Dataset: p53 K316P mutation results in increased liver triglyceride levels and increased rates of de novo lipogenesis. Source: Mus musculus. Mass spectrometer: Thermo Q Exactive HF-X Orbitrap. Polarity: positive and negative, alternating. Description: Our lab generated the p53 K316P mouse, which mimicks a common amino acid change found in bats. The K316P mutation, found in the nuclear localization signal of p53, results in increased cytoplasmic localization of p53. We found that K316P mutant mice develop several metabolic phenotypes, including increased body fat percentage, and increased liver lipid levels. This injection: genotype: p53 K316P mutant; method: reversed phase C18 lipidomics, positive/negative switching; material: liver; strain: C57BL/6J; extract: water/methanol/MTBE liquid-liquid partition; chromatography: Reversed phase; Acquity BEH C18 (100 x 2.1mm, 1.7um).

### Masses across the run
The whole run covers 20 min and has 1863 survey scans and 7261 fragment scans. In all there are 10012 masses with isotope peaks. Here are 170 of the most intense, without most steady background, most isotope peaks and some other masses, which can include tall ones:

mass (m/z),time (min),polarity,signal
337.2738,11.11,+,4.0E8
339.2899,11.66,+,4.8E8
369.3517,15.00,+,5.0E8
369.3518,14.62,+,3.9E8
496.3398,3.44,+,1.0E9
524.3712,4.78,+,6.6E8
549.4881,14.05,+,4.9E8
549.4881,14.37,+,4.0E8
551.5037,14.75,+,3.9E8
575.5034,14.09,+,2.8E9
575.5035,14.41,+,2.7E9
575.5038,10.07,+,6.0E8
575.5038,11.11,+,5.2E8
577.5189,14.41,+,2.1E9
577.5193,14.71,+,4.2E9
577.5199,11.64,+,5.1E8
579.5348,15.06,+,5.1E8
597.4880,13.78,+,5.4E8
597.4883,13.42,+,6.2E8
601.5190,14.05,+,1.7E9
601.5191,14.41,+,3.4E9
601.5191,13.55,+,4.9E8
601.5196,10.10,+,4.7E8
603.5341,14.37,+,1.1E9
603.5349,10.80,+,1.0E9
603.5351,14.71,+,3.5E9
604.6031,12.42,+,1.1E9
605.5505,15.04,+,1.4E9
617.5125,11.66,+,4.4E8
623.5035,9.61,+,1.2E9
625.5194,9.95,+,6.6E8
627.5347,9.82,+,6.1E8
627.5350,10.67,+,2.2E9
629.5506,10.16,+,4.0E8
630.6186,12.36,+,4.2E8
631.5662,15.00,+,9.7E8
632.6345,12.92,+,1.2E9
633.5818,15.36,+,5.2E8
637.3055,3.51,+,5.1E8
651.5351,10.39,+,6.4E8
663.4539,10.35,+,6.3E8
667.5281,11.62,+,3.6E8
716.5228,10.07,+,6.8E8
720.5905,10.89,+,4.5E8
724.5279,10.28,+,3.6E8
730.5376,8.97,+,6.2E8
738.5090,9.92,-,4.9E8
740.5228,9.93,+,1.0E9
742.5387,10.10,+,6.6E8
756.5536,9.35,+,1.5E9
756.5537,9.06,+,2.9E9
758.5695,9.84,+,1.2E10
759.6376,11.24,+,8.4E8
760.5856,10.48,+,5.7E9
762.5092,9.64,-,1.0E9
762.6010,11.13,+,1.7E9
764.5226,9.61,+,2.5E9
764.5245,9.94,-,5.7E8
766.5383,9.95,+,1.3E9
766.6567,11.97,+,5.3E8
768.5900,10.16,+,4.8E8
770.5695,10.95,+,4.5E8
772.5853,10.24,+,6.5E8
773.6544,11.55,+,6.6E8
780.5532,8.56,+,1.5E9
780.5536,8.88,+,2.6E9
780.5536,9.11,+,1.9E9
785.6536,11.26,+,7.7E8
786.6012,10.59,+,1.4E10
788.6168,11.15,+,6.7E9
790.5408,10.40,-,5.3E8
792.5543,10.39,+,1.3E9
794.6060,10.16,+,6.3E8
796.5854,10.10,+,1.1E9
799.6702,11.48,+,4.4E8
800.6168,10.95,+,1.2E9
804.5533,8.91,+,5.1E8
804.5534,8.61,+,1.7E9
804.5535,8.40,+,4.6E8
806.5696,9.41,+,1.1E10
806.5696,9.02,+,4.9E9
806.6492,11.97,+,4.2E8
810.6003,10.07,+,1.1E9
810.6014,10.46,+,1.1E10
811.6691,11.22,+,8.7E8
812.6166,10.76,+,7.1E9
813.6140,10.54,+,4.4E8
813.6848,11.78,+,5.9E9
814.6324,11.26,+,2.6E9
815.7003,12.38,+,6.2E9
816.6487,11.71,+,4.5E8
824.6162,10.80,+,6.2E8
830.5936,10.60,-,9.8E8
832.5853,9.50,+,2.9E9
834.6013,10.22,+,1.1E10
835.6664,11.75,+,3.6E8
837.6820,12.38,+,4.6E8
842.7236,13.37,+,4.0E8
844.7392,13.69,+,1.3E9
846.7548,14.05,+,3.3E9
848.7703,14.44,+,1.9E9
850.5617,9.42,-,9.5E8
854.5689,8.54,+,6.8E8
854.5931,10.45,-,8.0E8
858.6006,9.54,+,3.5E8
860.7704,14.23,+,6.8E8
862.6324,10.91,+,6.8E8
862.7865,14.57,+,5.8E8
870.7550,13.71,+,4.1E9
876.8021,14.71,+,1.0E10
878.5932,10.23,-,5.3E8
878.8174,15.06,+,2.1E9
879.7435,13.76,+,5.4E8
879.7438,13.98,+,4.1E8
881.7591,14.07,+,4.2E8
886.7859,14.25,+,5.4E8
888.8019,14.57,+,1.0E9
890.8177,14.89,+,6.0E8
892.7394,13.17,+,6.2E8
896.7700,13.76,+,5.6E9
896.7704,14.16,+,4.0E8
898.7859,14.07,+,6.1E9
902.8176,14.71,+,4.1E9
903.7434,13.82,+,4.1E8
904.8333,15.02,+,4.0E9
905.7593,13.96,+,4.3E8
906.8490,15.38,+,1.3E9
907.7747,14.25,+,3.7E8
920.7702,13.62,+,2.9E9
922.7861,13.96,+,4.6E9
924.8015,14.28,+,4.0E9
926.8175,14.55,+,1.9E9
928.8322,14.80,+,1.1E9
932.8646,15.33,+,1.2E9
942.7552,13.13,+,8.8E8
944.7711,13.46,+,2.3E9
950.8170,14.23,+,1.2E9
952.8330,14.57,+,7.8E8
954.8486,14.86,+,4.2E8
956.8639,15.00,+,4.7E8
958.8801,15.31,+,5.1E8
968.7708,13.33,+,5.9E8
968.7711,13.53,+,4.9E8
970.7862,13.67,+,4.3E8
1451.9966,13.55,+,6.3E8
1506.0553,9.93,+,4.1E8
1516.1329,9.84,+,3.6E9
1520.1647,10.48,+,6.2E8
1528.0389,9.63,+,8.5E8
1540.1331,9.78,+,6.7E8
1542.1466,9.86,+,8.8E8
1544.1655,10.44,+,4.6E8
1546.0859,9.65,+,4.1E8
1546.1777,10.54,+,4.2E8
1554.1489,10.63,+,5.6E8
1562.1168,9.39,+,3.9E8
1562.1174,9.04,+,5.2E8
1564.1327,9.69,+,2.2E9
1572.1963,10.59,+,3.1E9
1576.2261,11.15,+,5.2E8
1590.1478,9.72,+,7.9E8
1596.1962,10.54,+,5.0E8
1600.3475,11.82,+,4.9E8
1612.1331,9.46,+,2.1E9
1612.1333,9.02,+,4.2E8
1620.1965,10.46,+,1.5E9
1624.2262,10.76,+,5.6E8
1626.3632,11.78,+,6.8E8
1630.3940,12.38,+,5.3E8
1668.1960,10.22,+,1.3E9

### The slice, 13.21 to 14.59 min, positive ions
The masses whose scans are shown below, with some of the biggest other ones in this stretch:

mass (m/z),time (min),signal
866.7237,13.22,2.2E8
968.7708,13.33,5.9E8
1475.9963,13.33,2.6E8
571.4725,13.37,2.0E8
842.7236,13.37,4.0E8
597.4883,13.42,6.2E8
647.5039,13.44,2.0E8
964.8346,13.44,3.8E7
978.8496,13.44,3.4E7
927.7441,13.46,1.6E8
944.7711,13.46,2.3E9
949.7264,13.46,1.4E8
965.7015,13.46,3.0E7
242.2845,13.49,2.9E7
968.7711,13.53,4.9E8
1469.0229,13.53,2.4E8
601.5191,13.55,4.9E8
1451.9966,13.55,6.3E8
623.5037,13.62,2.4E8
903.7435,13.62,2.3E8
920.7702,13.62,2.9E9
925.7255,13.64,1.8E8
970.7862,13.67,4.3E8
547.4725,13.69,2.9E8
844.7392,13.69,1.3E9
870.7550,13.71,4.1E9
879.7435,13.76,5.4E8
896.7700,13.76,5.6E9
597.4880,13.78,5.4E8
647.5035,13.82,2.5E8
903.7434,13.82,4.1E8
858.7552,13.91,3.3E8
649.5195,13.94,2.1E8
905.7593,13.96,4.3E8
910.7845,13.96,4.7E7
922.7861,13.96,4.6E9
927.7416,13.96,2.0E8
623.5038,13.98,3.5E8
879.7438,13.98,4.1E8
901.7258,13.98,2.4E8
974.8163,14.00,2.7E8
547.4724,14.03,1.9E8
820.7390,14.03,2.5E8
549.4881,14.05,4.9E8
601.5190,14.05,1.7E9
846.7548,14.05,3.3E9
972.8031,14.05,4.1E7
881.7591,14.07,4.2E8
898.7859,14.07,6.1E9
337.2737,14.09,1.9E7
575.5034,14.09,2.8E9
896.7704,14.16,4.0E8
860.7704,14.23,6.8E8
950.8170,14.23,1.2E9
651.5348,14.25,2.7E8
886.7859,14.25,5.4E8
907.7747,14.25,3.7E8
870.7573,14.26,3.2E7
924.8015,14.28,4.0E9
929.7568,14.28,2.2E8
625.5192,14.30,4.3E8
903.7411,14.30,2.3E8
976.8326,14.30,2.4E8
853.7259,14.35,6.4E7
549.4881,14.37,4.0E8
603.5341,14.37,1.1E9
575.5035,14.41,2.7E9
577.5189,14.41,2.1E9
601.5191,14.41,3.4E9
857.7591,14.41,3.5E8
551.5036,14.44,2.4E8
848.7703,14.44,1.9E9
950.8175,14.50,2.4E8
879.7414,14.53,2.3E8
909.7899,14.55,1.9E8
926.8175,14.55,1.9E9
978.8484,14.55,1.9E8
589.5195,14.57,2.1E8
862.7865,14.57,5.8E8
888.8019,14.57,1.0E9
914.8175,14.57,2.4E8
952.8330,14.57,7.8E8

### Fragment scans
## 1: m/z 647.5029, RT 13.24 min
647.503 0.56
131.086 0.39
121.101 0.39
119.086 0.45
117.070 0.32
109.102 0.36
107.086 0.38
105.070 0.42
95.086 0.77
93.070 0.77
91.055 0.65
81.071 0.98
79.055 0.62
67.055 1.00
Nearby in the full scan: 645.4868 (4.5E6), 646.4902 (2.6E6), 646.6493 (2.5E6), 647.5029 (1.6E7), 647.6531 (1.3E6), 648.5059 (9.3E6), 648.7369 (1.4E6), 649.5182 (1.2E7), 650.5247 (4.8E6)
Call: C43H67O4+; most likely C43H68O5 as [M+H-H2O]+. No structure assigned.
Assigned peaks:
m/z 647.503 precursor
m/z 131.086 C10H11+
m/z 121.101 C9H13+
m/z 119.086 C9H11+
m/z 117.070 C9H9+
m/z 109.102 C8H13+
m/z 107.086 C8H11+
m/z 105.070 C8H9+
m/z 95.086 C7H11+
m/z 93.070 C7H9+
m/z 91.055 C7H7+
m/z 81.071 C6H9+
m/z 79.055 C6H7+
m/z 67.055 C5H7+

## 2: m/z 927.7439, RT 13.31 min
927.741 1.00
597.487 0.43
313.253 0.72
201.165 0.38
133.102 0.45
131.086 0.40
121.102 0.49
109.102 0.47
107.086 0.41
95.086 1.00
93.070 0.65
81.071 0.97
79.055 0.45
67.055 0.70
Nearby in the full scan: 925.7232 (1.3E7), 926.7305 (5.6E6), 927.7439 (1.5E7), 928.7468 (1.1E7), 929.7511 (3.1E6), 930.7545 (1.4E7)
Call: Fragments with one fitting formula: 133.102 C10H13+, 131.086 C10H11+, 121.102 C9H13+, 109.102 C8H13+, 107.086 C8H11+, 95.086 C7H11+, 93.070 C7H9+, 81.071 C6H9+, 79.055 C6H7+, 67.055 C5H7+. No formula scored well. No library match.

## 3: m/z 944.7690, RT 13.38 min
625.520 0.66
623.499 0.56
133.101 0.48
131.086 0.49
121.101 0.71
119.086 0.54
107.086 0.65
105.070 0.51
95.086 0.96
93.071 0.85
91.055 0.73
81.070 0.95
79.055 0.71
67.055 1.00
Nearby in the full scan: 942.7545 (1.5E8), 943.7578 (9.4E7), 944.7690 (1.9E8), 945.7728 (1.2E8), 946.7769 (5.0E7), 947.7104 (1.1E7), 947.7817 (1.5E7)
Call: C61H102NO6+; most likely C61H98O6 as [M+NH4]+. No structure assigned.
Assigned peaks:
m/z 625.520 C41H69O4+
m/z 133.101 C10H13+
m/z 131.086 C10H11+
m/z 121.101 C9H13+
m/z 119.086 C9H11+
m/z 107.086 C8H11+
m/z 105.070 C8H9+
m/z 95.086 C7H11+
m/z 93.071 C7H9+
m/z 91.055 C7H7+
m/z 81.070 C6H9+
m/z 79.055 C6H7+
m/z 67.055 C5H7+

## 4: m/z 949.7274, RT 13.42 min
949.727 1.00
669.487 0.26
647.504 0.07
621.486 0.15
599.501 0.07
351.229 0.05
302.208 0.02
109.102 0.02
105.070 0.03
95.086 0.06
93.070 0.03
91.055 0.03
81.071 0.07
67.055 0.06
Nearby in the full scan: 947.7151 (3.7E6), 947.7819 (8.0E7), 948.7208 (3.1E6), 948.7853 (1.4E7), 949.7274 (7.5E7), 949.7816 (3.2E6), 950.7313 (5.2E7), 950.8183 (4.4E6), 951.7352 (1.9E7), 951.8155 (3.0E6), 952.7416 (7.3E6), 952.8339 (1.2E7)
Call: Appears at about the same time as scan 3, and the two masses fit one molecule, C61H98O6, as [M+NH4]+ there and [M+Na]+ here. That would make the ion C61H98NaO6+.
Assigned peaks:
m/z 949.727 precursor
m/z 621.486 C39H66NaO4+
m/z 599.501 C37H68NaO4+
m/z 351.229 C22H32NaO2+
m/z 109.102 C8H13+
m/z 105.070 C8H9+
m/z 95.086 C7H11+
m/z 93.070 C7H9+
m/z 91.055 C7H7+
m/z 81.071 C6H9+
m/z 67.055 C5H7+

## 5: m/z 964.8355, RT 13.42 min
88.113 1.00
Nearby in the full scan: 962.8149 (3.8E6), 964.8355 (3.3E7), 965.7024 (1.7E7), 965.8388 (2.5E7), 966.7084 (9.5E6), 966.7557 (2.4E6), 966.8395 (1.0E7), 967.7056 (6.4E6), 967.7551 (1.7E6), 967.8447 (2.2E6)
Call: Tentative composition C62H110NO6+.

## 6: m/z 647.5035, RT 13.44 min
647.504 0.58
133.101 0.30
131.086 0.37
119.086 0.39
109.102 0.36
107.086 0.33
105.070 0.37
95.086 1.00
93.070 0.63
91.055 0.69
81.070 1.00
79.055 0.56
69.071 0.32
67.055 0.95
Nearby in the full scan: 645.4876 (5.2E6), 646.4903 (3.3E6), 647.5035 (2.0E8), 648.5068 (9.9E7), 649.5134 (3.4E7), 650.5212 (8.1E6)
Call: C43H67O4+; most likely C43H68O5 as [M+H-H2O]+. No structure assigned.
Assigned peaks:
m/z 647.504 precursor
m/z 133.101 C10H13+
m/z 131.086 C10H11+
m/z 119.086 C9H11+
m/z 109.102 C8H13+
m/z 107.086 C8H11+
m/z 105.070 C8H9+
m/z 95.086 C7H11+
m/z 93.070 C7H9+
m/z 91.055 C7H7+
m/z 81.070 C6H9+
m/z 79.055 C6H7+
m/z 69.071 C5H9+
m/z 67.055 C5H7+

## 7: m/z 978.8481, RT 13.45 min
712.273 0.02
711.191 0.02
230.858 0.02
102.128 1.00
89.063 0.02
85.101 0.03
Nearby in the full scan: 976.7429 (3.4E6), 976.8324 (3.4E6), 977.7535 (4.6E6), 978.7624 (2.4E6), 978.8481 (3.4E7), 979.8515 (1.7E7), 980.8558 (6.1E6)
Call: Tentative composition C63H112NO6+.
Assigned peaks:
m/z 102.128 C6H16N+

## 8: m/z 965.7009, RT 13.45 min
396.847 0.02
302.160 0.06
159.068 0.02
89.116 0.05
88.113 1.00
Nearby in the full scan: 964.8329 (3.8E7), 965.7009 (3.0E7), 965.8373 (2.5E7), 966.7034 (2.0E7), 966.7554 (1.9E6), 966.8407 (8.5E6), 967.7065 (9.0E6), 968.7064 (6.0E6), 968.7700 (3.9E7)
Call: Appears at about the same time as scan 3, and the two masses fit one molecule, C61H98O6, as [M+NH4]+ there and [M+K]+ here. The ion is then C61H98KO6+.

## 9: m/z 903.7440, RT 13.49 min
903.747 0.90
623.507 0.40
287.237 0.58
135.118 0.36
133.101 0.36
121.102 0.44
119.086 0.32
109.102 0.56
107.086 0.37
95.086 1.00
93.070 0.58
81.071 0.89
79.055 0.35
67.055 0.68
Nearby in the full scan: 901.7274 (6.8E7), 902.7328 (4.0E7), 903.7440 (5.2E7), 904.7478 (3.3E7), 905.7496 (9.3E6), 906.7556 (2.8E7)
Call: Tentative composition C59H99O6+.
Assigned peaks:
m/z 903.747 precursor
m/z 623.507 C41H67O4+
m/z 287.237 C20H31O+
m/z 135.118 C10H15+
m/z 133.101 C10H13+
m/z 121.102 C9H13+
m/z 119.086 C9H11+
m/z 109.102 C8H13+
m/z 107.086 C8H11+
m/z 95.086 C7H11+
m/z 93.070 C7H9+
m/z 81.071 C6H9+
m/z 79.055 C6H7+
m/z 67.055 C5H7+

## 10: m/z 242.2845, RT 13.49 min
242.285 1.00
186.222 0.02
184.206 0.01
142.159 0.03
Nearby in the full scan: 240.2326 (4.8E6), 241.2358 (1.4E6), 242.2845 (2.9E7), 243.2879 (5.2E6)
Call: Likely Tetrabutylammonium, CCCC[N+](CCCC)(CCCC)CCCC or a close isomer (C16H36N, [M]+).
Assigned peaks:
m/z 242.285 precursor
m/z 186.222 C12H28N+ loss of C4H8
m/z 184.206 C12H26N+ loss of C4H10
m/z 142.159 C9H20N+
Candidates for C16H36N [M]+, with the chance of each:
Tetrabutylammonium, CCCC[N+](CCCC)(CCCC)CCCC: 48%
not listed: 52%

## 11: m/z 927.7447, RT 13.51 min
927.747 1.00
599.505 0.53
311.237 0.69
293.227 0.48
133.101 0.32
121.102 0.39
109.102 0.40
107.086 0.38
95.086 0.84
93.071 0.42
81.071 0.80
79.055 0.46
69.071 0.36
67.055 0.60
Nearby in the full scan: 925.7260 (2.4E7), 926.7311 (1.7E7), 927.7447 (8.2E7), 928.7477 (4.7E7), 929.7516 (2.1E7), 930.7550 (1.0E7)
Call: Appears at about the same time as scan 3, and together they fit one molecule, C61H98O6, as [M+NH4]+ there and [M+H]+ here. That would make the ion C61H99O6+.
Assigned peaks:
m/z 927.747 precursor
m/z 599.505 C39H67O4+
m/z 311.237 C22H31O+
m/z 293.227 C22H29+
m/z 133.101 C10H13+
m/z 121.102 C9H13+
m/z 109.102 C8H13+
m/z 107.086 C8H11+
m/z 95.086 C7H11+
m/z 93.071 C7H9+
m/z 81.071 C6H9+
m/z 79.055 C6H7+
m/z 69.071 C5H9+
m/z 67.055 C5H7+

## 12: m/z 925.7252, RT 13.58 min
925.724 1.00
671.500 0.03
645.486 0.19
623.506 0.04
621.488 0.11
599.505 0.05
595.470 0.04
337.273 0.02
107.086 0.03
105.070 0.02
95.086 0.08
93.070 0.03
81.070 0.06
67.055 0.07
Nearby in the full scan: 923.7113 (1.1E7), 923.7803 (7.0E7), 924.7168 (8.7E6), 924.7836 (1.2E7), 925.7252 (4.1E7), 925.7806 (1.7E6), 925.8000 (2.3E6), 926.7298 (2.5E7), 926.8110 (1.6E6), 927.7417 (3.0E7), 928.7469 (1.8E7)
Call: Appears at about the same time as scan 9, and together they fit one molecule, C59H98O6, as [M+H]+ there and [M+Na]+ here. So this ion is probably C59H98NaO6+.
Assigned peaks:
m/z 925.724 precursor
m/z 645.486 C41H66NaO4+
m/z 595.470 C37H64NaO4+
m/z 337.273 C19H38NaO3+
m/z 107.086 C8H11+
m/z 105.070 C8H9+
m/z 95.086 C7H11+
m/z 93.070 C7H9+
m/z 81.070 C6H9+
m/z 67.055 C5H7+

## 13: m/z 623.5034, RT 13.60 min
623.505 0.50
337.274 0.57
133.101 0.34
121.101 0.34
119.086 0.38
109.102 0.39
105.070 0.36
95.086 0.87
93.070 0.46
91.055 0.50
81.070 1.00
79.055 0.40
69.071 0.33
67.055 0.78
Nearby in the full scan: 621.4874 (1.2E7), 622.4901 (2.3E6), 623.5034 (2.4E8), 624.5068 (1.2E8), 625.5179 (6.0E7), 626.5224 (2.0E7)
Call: Tentative composition C41H67O4+.
Assigned peaks:
m/z 623.505 precursor
m/z 337.274 C21H37O3+
m/z 133.101 C10H13+
m/z 121.101 C9H13+
m/z 119.086 C9H11+
m/z 109.102 C8H13+
m/z 105.070 C8H9+
m/z 95.086 C7H11+
m/z 93.070 C7H9+
m/z 91.055 C7H7+
m/z 81.070 C6H9+
m/z 79.055 C6H7+
m/z 69.071 C5H9+
m/z 67.055 C5H7+

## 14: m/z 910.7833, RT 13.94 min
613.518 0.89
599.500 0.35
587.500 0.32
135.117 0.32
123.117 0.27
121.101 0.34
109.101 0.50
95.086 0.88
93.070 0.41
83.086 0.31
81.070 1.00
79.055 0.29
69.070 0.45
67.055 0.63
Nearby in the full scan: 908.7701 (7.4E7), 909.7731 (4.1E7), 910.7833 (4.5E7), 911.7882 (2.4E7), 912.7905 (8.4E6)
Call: C58H104NO6+; most likely C58H100O6 as [M+NH4]+. No structure assigned. Likely class: Glycerolipids.
Assigned peaks:
m/z 135.117 C10H15+
m/z 123.117 C9H15+
m/z 121.101 C9H13+
m/z 109.101 C8H13+
m/z 95.086 C7H11+
m/z 93.070 C7H9+
m/z 83.086 C6H11+
m/z 81.070 C6H9+
m/z 79.055 C6H7+
m/z 69.070 C5H9+
m/z 67.055 C5H7+

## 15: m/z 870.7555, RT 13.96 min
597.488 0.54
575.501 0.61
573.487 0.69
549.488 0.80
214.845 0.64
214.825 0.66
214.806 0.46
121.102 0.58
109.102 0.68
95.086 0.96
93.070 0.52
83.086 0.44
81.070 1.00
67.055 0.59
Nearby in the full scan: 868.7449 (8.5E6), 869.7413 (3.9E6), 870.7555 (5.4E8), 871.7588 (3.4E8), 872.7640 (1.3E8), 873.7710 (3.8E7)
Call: Tentative composition C55H100NO6+.
Assigned peaks:
m/z 597.488 C39H65O4+
m/z 573.487 C37H65O4+
m/z 549.488 C35H65O4+
m/z 121.102 C9H13+
m/z 109.102 C8H13+
m/z 95.086 C7H11+
m/z 93.070 C7H9+
m/z 83.086 C6H11+
m/z 81.070 C6H9+
m/z 67.055 C5H7+

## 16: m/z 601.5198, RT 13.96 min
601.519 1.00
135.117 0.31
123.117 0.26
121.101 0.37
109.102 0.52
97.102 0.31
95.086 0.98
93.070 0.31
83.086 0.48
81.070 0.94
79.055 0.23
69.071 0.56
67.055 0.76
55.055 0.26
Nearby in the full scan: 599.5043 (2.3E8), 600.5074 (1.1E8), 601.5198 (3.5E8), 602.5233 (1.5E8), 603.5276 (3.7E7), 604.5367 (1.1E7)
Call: The ion is C39H69O4+. Likely class: Glycerolipids.
Assigned peaks:
m/z 601.519 precursor
m/z 135.117 C10H15+
m/z 123.117 C9H15+
m/z 121.101 C9H13+
m/z 109.102 C8H13+
m/z 97.102 C7H13+
m/z 95.086 C7H11+
m/z 93.070 C7H9+
m/z 83.086 C6H11+
m/z 81.070 C6H9+
m/z 79.055 C6H7+
m/z 69.071 C5H9+
m/z 67.055 C5H7+
m/z 55.055 C4H7+

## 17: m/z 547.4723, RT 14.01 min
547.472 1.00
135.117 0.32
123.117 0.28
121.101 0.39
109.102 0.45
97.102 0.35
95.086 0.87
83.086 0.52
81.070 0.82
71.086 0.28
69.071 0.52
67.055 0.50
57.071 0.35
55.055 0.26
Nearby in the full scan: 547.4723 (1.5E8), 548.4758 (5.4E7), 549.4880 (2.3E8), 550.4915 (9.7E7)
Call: The ion is C35H63O4+.
Assigned peaks:
m/z 547.472 precursor
m/z 135.117 C10H15+
m/z 123.117 C9H15+
m/z 121.101 C9H13+
m/z 109.102 C8H13+
m/z 97.102 C7H13+
m/z 95.086 C7H11+
m/z 83.086 C6H11+
m/z 81.070 C6H9+
m/z 71.086 C5H11+
m/z 69.071 C5H9+
m/z 67.055 C5H7+
m/z 57.071 C4H9+
m/z 55.055 C4H7+

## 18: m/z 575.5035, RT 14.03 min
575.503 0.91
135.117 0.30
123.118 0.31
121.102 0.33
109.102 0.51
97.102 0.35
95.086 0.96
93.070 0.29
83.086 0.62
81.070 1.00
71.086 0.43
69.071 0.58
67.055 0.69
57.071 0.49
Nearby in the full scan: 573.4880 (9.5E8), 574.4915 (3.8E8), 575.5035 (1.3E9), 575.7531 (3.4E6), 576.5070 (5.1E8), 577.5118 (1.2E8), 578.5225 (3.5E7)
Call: The ion is C37H67O4+.
Assigned peaks:
m/z 575.503 precursor
m/z 135.117 C10H15+
m/z 123.118 C9H15+
m/z 121.102 C9H13+
m/z 109.102 C8H13+
m/z 97.102 C7H13+
m/z 95.086 C7H11+
m/z 93.070 C7H9+
m/z 83.086 C6H11+
m/z 81.070 C6H9+
m/z 71.086 C5H11+
m/z 69.071 C5H9+
m/z 67.055 C5H7+
m/z 57.071 C4H9+

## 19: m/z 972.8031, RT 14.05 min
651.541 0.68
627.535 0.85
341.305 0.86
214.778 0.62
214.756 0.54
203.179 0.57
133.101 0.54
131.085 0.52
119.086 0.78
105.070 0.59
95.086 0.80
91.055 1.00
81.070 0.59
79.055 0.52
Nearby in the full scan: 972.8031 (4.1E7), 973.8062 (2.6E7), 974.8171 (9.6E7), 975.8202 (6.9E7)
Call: The ion is C63H106NO6+. Likely class: Glycerolipids.
Assigned peaks:
m/z 651.541 C46H69NO+•
m/z 627.535 C41H71O4+
m/z 341.305 C21H41O3+
m/z 133.101 C10H13+
m/z 131.085 C10H11+
m/z 119.086 C9H11+
m/z 105.070 C8H9+
m/z 95.086 C7H11+
m/z 91.055 C7H7+
m/z 81.070 C6H9+
m/z 79.055 C6H7+

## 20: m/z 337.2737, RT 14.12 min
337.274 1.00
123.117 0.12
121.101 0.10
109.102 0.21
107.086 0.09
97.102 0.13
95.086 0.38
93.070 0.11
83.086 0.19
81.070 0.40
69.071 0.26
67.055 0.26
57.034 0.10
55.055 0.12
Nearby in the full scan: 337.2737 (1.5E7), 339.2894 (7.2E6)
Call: The ion is C21H37O3+.
Assigned peaks:
m/z 337.274 precursor
m/z 123.117 C9H15+
m/z 121.101 C9H13+
m/z 109.102 C8H13+
m/z 107.086 C8H11+
m/z 97.102 C7H13+
m/z 95.086 C7H11+
m/z 93.070 C7H9+
m/z 83.086 C6H11+
m/z 81.070 C6H9+
m/z 69.071 C5H9+
m/z 67.055 C5H7+
m/z 57.034 C3H5O+
m/z 55.055 C4H7+

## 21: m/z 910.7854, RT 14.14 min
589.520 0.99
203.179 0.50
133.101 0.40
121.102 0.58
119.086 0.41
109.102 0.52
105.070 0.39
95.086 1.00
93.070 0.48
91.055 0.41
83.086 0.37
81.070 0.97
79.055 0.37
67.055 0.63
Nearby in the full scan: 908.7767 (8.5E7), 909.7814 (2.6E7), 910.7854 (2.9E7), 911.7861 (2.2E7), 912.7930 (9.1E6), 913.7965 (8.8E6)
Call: Lipid: TG 55:6 (C58H100O6, [M+NH4]+).
Assigned peaks:
m/z 589.520 C38H69O4+
m/z 133.101 C10H13+
m/z 121.102 C9H13+
m/z 119.086 C9H11+
m/z 109.102 C8H13+
m/z 105.070 C8H9+
m/z 95.086 C7H11+
m/z 93.070 C7H9+
m/z 91.055 C7H7+
m/z 83.086 C6H11+
m/z 81.070 C6H9+
m/z 79.055 C6H7+
m/z 67.055 C5H7+

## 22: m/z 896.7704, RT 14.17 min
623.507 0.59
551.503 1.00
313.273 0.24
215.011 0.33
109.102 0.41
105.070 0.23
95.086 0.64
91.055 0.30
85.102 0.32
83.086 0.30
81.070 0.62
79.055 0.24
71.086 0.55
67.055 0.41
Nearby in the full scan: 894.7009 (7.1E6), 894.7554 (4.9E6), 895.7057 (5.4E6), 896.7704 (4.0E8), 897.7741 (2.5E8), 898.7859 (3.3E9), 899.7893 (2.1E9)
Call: Level 3: TG 54:6 | C57H98O6 | [M+NH4]+.
Assigned peaks:
m/z 623.507 C41H67O4+
m/z 551.503 C35H67O4+
m/z 109.102 C8H13+
m/z 105.070 C8H9+
m/z 95.086 C7H11+
m/z 91.055 C7H7+
m/z 85.102 C6H13+
m/z 83.086 C6H11+
m/z 81.070 C6H9+
m/z 79.055 C6H7+
m/z 71.086 C5H11+
m/z 67.055 C5H7+

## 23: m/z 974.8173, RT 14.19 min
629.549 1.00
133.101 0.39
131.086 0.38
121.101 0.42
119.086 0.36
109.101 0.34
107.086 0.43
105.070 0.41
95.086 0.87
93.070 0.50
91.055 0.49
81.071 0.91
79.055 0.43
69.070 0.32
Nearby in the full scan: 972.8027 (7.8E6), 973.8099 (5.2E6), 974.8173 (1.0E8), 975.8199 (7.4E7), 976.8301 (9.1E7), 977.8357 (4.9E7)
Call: Level 3: TG 60:9 | C63H104O6 | [M+NH4]+. Only the total of carbons and double bonds is known.
Assigned peaks:
m/z 133.101 C10H13+
m/z 131.086 C10H11+
m/z 121.101 C9H13+
m/z 119.086 C9H11+
m/z 109.101 C8H13+
m/z 107.086 C8H11+
m/z 105.070 C8H9+
m/z 95.086 C7H11+
m/z 93.070 C7H9+
m/z 91.055 C7H7+
m/z 81.071 C6H9+
m/z 79.055 C6H7+
m/z 69.070 C5H9+

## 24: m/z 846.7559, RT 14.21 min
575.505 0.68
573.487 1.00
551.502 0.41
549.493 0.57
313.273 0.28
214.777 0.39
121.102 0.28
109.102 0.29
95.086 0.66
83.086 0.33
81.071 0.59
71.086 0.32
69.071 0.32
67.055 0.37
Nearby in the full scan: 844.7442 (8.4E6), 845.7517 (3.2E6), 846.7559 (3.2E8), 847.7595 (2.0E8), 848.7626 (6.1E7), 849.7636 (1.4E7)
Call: Level 3: TG 50:3 | C53H96O6 | [M+NH4]+.
Assigned peaks:
m/z 575.505 C37H67O4+
m/z 573.487 C37H65O4+
m/z 121.102 C9H13+
m/z 109.102 C8H13+
m/z 95.086 C7H11+
m/z 83.086 C6H11+
m/z 81.071 C6H9+
m/z 71.086 C5H11+
m/z 69.071 C5H9+
m/z 67.055 C5H7+

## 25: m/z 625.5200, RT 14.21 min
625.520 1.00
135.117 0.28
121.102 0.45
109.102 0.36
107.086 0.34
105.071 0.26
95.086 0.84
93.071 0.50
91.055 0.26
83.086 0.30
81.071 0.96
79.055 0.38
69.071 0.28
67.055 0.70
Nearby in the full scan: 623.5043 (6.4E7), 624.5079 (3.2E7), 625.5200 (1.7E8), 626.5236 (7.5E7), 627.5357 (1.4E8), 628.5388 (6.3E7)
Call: The ion is C41H69O4+.
Assigned peaks:
m/z 625.520 precursor
m/z 135.117 C10H15+
m/z 121.102 C9H13+
m/z 109.102 C8H13+
m/z 107.086 C8H11+
m/z 105.071 C8H9+
m/z 95.086 C7H11+
m/z 93.071 C7H9+
m/z 91.055 C7H7+
m/z 83.086 C6H11+
m/z 81.071 C6H9+
m/z 79.055 C6H7+
m/z 69.071 C5H9+
m/z 67.055 C5H7+

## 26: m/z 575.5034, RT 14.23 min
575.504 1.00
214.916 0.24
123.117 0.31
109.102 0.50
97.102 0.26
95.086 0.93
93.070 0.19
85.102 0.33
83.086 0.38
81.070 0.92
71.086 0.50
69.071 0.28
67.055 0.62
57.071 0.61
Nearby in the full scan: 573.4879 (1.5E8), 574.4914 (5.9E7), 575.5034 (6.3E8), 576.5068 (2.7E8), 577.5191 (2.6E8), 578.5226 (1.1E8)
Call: The ion is C37H67O4+.
Assigned peaks:
m/z 575.504 precursor
m/z 123.117 C9H15+
m/z 109.102 C8H13+
m/z 97.102 C7H13+
m/z 95.086 C7H11+
m/z 93.070 C7H9+
m/z 85.102 C6H13+
m/z 83.086 C6H11+
m/z 81.070 C6H9+
m/z 71.086 C5H11+
m/z 69.071 C5H9+
m/z 67.055 C5H7+
m/z 57.071 C4H9+

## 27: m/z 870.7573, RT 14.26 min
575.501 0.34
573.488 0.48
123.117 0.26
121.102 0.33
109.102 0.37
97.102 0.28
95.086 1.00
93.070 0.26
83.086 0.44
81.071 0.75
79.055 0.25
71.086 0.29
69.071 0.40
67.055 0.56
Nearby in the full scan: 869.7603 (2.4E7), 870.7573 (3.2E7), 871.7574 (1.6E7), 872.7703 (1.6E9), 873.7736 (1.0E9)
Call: triacylglycerol; TG 52:5; C55H96O6; [M+NH4]+.
Assigned peaks:
m/z 573.488 C37H65O4+
m/z 123.117 C9H15+
m/z 121.102 C9H13+
m/z 109.102 C8H13+
m/z 97.102 C7H13+
m/z 95.086 C7H11+
m/z 93.070 C7H9+
m/z 83.086 C6H11+
m/z 81.071 C6H9+
m/z 79.055 C6H7+
m/z 71.086 C5H11+
m/z 69.071 C5H9+
m/z 67.055 C5H7+

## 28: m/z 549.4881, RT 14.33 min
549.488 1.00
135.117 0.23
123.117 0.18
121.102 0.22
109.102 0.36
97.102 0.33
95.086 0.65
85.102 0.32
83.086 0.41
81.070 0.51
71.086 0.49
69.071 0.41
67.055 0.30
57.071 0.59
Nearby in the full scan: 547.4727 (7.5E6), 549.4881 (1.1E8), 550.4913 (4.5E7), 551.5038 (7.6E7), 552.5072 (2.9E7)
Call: The ion is C35H65O4+.
Assigned peaks:
m/z 549.488 precursor
m/z 135.117 C10H15+
m/z 123.117 C9H15+
m/z 121.102 C9H13+
m/z 109.102 C8H13+
m/z 97.102 C7H13+
m/z 95.086 C7H11+
m/z 85.102 C6H13+
m/z 83.086 C6H11+
m/z 81.070 C6H9+
m/z 71.086 C5H11+
m/z 69.071 C5H9+
m/z 67.055 C5H7+
m/z 57.071 C4H9+

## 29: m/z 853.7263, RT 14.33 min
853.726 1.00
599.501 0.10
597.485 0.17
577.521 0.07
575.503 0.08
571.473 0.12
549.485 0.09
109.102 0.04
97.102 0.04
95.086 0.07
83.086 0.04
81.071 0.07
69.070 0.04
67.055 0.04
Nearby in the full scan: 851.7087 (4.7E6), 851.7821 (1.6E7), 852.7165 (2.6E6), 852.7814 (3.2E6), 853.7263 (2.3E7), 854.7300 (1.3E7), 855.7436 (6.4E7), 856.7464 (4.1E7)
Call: C53H98NaO6+; most likely C53H98O6 as [M+Na]+. No structure assigned. Likely class: Glycerolipids.
Assigned peaks:
m/z 853.726 precursor
m/z 599.501 C37H68NaO4+
m/z 597.485 C37H66NaO4+
m/z 549.485 C33H66NaO4+
m/z 109.102 C8H13+
m/z 97.102 C7H13+
m/z 95.086 C7H11+
m/z 83.086 C6H11+
m/z 81.071 C6H9+
m/z 69.070 C5H9+
m/z 67.055 C5H7+

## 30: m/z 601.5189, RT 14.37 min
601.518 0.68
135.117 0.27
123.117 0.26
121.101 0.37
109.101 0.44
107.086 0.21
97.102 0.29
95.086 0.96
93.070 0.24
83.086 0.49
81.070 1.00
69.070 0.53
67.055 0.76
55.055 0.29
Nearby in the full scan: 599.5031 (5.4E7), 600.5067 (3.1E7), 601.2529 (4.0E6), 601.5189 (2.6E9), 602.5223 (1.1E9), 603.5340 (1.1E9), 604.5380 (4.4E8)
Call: The ion is C39H69O4+. Likely class: Glycerolipids.
Assigned peaks:
m/z 601.518 precursor
m/z 135.117 C10H15+
m/z 123.117 C9H15+
m/z 121.101 C9H13+
m/z 109.101 C8H13+
m/z 107.086 C8H11+
m/z 97.102 C7H13+
m/z 95.086 C7H11+
m/z 93.070 C7H9+
m/z 83.086 C6H11+
m/z 81.070 C6H9+
m/z 69.070 C5H9+
m/z 67.055 C5H7+
m/z 55.055 C4H7+

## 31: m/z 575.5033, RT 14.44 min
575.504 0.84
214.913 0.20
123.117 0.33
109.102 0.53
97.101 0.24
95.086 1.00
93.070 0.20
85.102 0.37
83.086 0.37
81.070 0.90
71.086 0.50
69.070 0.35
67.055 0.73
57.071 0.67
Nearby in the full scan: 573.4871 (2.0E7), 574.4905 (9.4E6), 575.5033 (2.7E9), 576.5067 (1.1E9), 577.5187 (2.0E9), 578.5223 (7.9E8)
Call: The ion is C37H67O4+. Likely class: Glycerolipids.
Assigned peaks:
m/z 575.504 precursor
m/z 123.117 C9H15+
m/z 109.102 C8H13+
m/z 97.101 C7H13+
m/z 95.086 C7H11+
m/z 93.070 C7H9+
m/z 85.102 C6H13+
m/z 83.086 C6H11+
m/z 81.070 C6H9+
m/z 71.086 C5H11+
m/z 69.070 C5H9+
m/z 67.055 C5H7+
m/z 57.071 C4H9+

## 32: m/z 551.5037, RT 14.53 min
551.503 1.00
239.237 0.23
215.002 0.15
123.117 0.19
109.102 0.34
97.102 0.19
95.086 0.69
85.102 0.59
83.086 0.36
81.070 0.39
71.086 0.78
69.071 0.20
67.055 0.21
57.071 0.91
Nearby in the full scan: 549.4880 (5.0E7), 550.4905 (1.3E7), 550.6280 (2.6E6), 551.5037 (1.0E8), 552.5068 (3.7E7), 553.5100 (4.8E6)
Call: The ion is C35H67O4+.
Assigned peaks:
m/z 551.503 precursor
m/z 239.237 C16H31O+
m/z 123.117 C9H15+
m/z 109.102 C8H13+
m/z 97.102 C7H13+
m/z 95.086 C7H11+
m/z 85.102 C6H13+
m/z 83.086 C6H11+
m/z 81.070 C6H9+
m/z 71.086 C5H11+
m/z 69.071 C5H9+
m/z 67.055 C5H7+
m/z 57.071 C4H9+

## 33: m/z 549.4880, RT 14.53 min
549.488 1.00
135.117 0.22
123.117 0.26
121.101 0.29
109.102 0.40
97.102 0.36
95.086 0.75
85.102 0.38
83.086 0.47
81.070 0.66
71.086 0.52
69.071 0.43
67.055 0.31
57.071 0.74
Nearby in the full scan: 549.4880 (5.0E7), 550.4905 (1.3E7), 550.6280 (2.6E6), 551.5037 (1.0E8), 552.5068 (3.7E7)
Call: C35H65O4+; most likely C35H66O5 as [M+H-H2O]+. No structure assigned.
Assigned peaks:
m/z 549.488 precursor
m/z 135.117 C10H15+
m/z 123.117 C9H15+
m/z 121.101 C9H13+
m/z 109.102 C8H13+
m/z 97.102 C7H13+
m/z 95.086 C7H11+
m/z 85.102 C6H13+
m/z 83.086 C6H11+
m/z 81.070 C6H9+
m/z 71.086 C5H11+
m/z 69.071 C5H9+
m/z 67.055 C5H7+
m/z 57.071 C4H9+

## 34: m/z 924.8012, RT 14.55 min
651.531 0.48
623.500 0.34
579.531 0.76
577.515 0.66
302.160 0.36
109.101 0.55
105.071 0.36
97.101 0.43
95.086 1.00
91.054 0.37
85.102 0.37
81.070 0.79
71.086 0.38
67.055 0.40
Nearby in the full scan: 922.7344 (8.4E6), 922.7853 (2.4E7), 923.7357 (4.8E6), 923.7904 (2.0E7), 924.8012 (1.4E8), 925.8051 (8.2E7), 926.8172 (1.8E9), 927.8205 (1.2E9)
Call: The ion is C59H106NO6+.
Assigned peaks:
m/z 302.160 C14H24NO6+
m/z 109.101 C8H13+
m/z 105.071 C8H9+
m/z 97.101 C7H13+
m/z 95.086 C7H11+
m/z 91.054 C7H7+
m/z 85.102 C6H13+
m/z 81.070 C6H9+
m/z 71.086 C5H11+
m/z 67.055 C5H7+

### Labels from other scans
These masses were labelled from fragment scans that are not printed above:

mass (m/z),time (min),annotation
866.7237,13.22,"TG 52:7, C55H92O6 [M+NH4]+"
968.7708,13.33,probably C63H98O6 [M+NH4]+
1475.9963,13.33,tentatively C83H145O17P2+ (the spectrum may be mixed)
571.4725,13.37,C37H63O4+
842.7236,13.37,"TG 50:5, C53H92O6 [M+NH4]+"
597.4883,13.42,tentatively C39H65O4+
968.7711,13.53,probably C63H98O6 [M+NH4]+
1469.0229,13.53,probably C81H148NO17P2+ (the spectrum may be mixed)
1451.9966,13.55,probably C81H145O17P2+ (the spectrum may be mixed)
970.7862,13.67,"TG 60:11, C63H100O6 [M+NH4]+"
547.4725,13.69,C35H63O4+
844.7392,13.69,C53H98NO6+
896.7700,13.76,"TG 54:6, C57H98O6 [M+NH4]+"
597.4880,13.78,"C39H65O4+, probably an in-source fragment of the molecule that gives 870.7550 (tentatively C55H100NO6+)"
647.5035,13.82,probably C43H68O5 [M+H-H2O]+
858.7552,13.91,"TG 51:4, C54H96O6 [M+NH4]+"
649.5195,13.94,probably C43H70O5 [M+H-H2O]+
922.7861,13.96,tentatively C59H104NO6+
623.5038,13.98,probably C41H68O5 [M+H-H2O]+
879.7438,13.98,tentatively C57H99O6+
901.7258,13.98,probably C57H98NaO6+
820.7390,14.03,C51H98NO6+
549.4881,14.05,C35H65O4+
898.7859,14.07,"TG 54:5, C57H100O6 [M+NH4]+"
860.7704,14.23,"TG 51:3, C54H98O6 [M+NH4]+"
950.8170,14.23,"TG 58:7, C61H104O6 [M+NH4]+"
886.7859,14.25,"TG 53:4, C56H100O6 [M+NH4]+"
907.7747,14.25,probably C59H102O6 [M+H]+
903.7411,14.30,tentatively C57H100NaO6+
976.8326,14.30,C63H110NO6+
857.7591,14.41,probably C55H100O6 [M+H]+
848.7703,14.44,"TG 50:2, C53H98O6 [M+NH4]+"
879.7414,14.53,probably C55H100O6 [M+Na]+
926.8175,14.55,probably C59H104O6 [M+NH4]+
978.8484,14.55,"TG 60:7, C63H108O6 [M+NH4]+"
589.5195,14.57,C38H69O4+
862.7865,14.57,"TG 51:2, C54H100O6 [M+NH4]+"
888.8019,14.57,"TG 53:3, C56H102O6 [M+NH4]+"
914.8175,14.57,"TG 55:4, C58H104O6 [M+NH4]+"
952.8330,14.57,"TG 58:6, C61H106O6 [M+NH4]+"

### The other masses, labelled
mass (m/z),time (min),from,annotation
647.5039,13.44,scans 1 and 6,probably C43H68O5 [M+H-H2O]+
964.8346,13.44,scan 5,tentatively C62H110NO6+
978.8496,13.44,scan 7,tentatively C63H112NO6+
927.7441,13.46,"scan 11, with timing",probably [M+H]+ of the molecule that gives 944.7711 (C61H98O6)
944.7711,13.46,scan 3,probably C61H98O6 [M+NH4]+
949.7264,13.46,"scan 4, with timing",probably [M+Na]+ of the molecule that gives 944.7711 (C61H98O6)
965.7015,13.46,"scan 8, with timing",probably [M+K]+ of the molecule that gives 944.7711 (C61H98O6)
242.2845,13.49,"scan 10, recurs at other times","likely Tetrabutylammonium or an isomer, C16H36N [M]+, usually a lab contaminant (perhaps background, or a peak's tail)"
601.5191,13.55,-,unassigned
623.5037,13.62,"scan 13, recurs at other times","tentatively C41H67O4+ (perhaps background, or a peak's tail)"
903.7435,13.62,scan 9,"tentatively C59H99O6+, which with 925.7255 and 920.7702 fits [M+H]+ of C59H98O6"
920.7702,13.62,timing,probably [M+NH4]+ of the molecule that gives 903.7435 (tentatively C59H98O6)
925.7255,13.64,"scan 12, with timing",probably [M+Na]+ of the molecule that gives 903.7435 (tentatively C59H98O6)
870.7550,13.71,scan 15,tentatively C55H100NO6+
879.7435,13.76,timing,probably [M+H]+ of the molecule that gives 896.7700 (TG 54:6)
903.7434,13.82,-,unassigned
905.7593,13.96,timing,probably [M+H]+ of the molecule that gives 922.7861 (tentatively C59H100O6)
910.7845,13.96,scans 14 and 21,"TG 55:6, C58H100O6 [M+NH4]+"
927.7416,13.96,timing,probably [M+Na]+ of the molecule that gives 922.7861 (tentatively C59H100O6)
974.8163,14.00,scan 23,"TG 60:9, C63H104O6 [M+NH4]+"
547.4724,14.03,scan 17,C35H63O4+
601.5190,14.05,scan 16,C39H69O4+
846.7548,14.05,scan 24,"TG 50:3, C53H96O6 [M+NH4]+"
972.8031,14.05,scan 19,C63H106NO6+
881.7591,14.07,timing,probably [M+H]+ of the molecule that gives 898.7859 (TG 54:5)
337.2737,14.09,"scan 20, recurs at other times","C21H37O3+ (perhaps background, or a peak's tail)"
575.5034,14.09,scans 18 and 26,C37H67O4+
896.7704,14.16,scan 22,"TG 54:6, C57H98O6 [M+NH4]+"
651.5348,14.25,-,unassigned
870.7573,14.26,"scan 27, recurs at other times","TG 52:5, C55H96O6 [M+NH4]+ (perhaps background, or a peak's tail)"
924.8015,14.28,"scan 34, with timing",probably [M+NH4]+ of the molecule that gives 907.7747 (C59H102O6)
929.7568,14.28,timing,probably [M+Na]+ of the molecule that gives 907.7747 (C59H102O6)
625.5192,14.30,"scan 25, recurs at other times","C41H69O4+ (perhaps background, or a peak's tail)"
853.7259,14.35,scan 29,probably C53H98O6 [M+Na]+
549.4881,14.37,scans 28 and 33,probably C35H66O5 [M+H-H2O]+
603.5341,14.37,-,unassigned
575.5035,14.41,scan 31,C37H67O4+
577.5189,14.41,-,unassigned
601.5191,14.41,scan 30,C39H69O4+
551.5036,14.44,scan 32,C35H67O4+
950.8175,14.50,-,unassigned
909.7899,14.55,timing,probably [M+H]+ of the molecule that gives 926.8175 (C59H104O6)

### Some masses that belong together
- At 13.46 min, 4 masses probably come from one molecule, C61H98O6: 944.7711 [M+NH4]+, 927.7441 [M+H]+, 949.7264 [M+Na]+ and 965.7015 [M+K]+.
- At 13.62 min, 3 masses probably come from one molecule, C59H98O6: 903.7435 [M+H]+, 925.7255 [M+Na]+ and 920.7702 [M+NH4]+.
- At 13.76 min, 2 masses probably come from one molecule, TG 54:6 (C57H98O6): 896.7700 [M+NH4]+ and 879.7435 [M+H]+.
- At 13.96 min, 3 masses probably come from one molecule, C59H100O6: 922.7861 [M+NH4]+, 905.7593 [M+H]+ and 927.7416 [M+Na]+.
- At 14.07 min, 2 masses probably come from one molecule, TG 54:5 (C57H100O6): 898.7859 [M+NH4]+ and 881.7591 [M+H]+.
- At 14.25 min, 3 masses probably come from one molecule, C59H102O6: 907.7747 [M+H]+, 929.7568 [M+Na]+ and 924.8015 [M+NH4]+.
- At 14.55 min, 2 masses probably come from one molecule, C59H104O6: 926.8175 [M+NH4]+ and 909.7899 [M+H]+.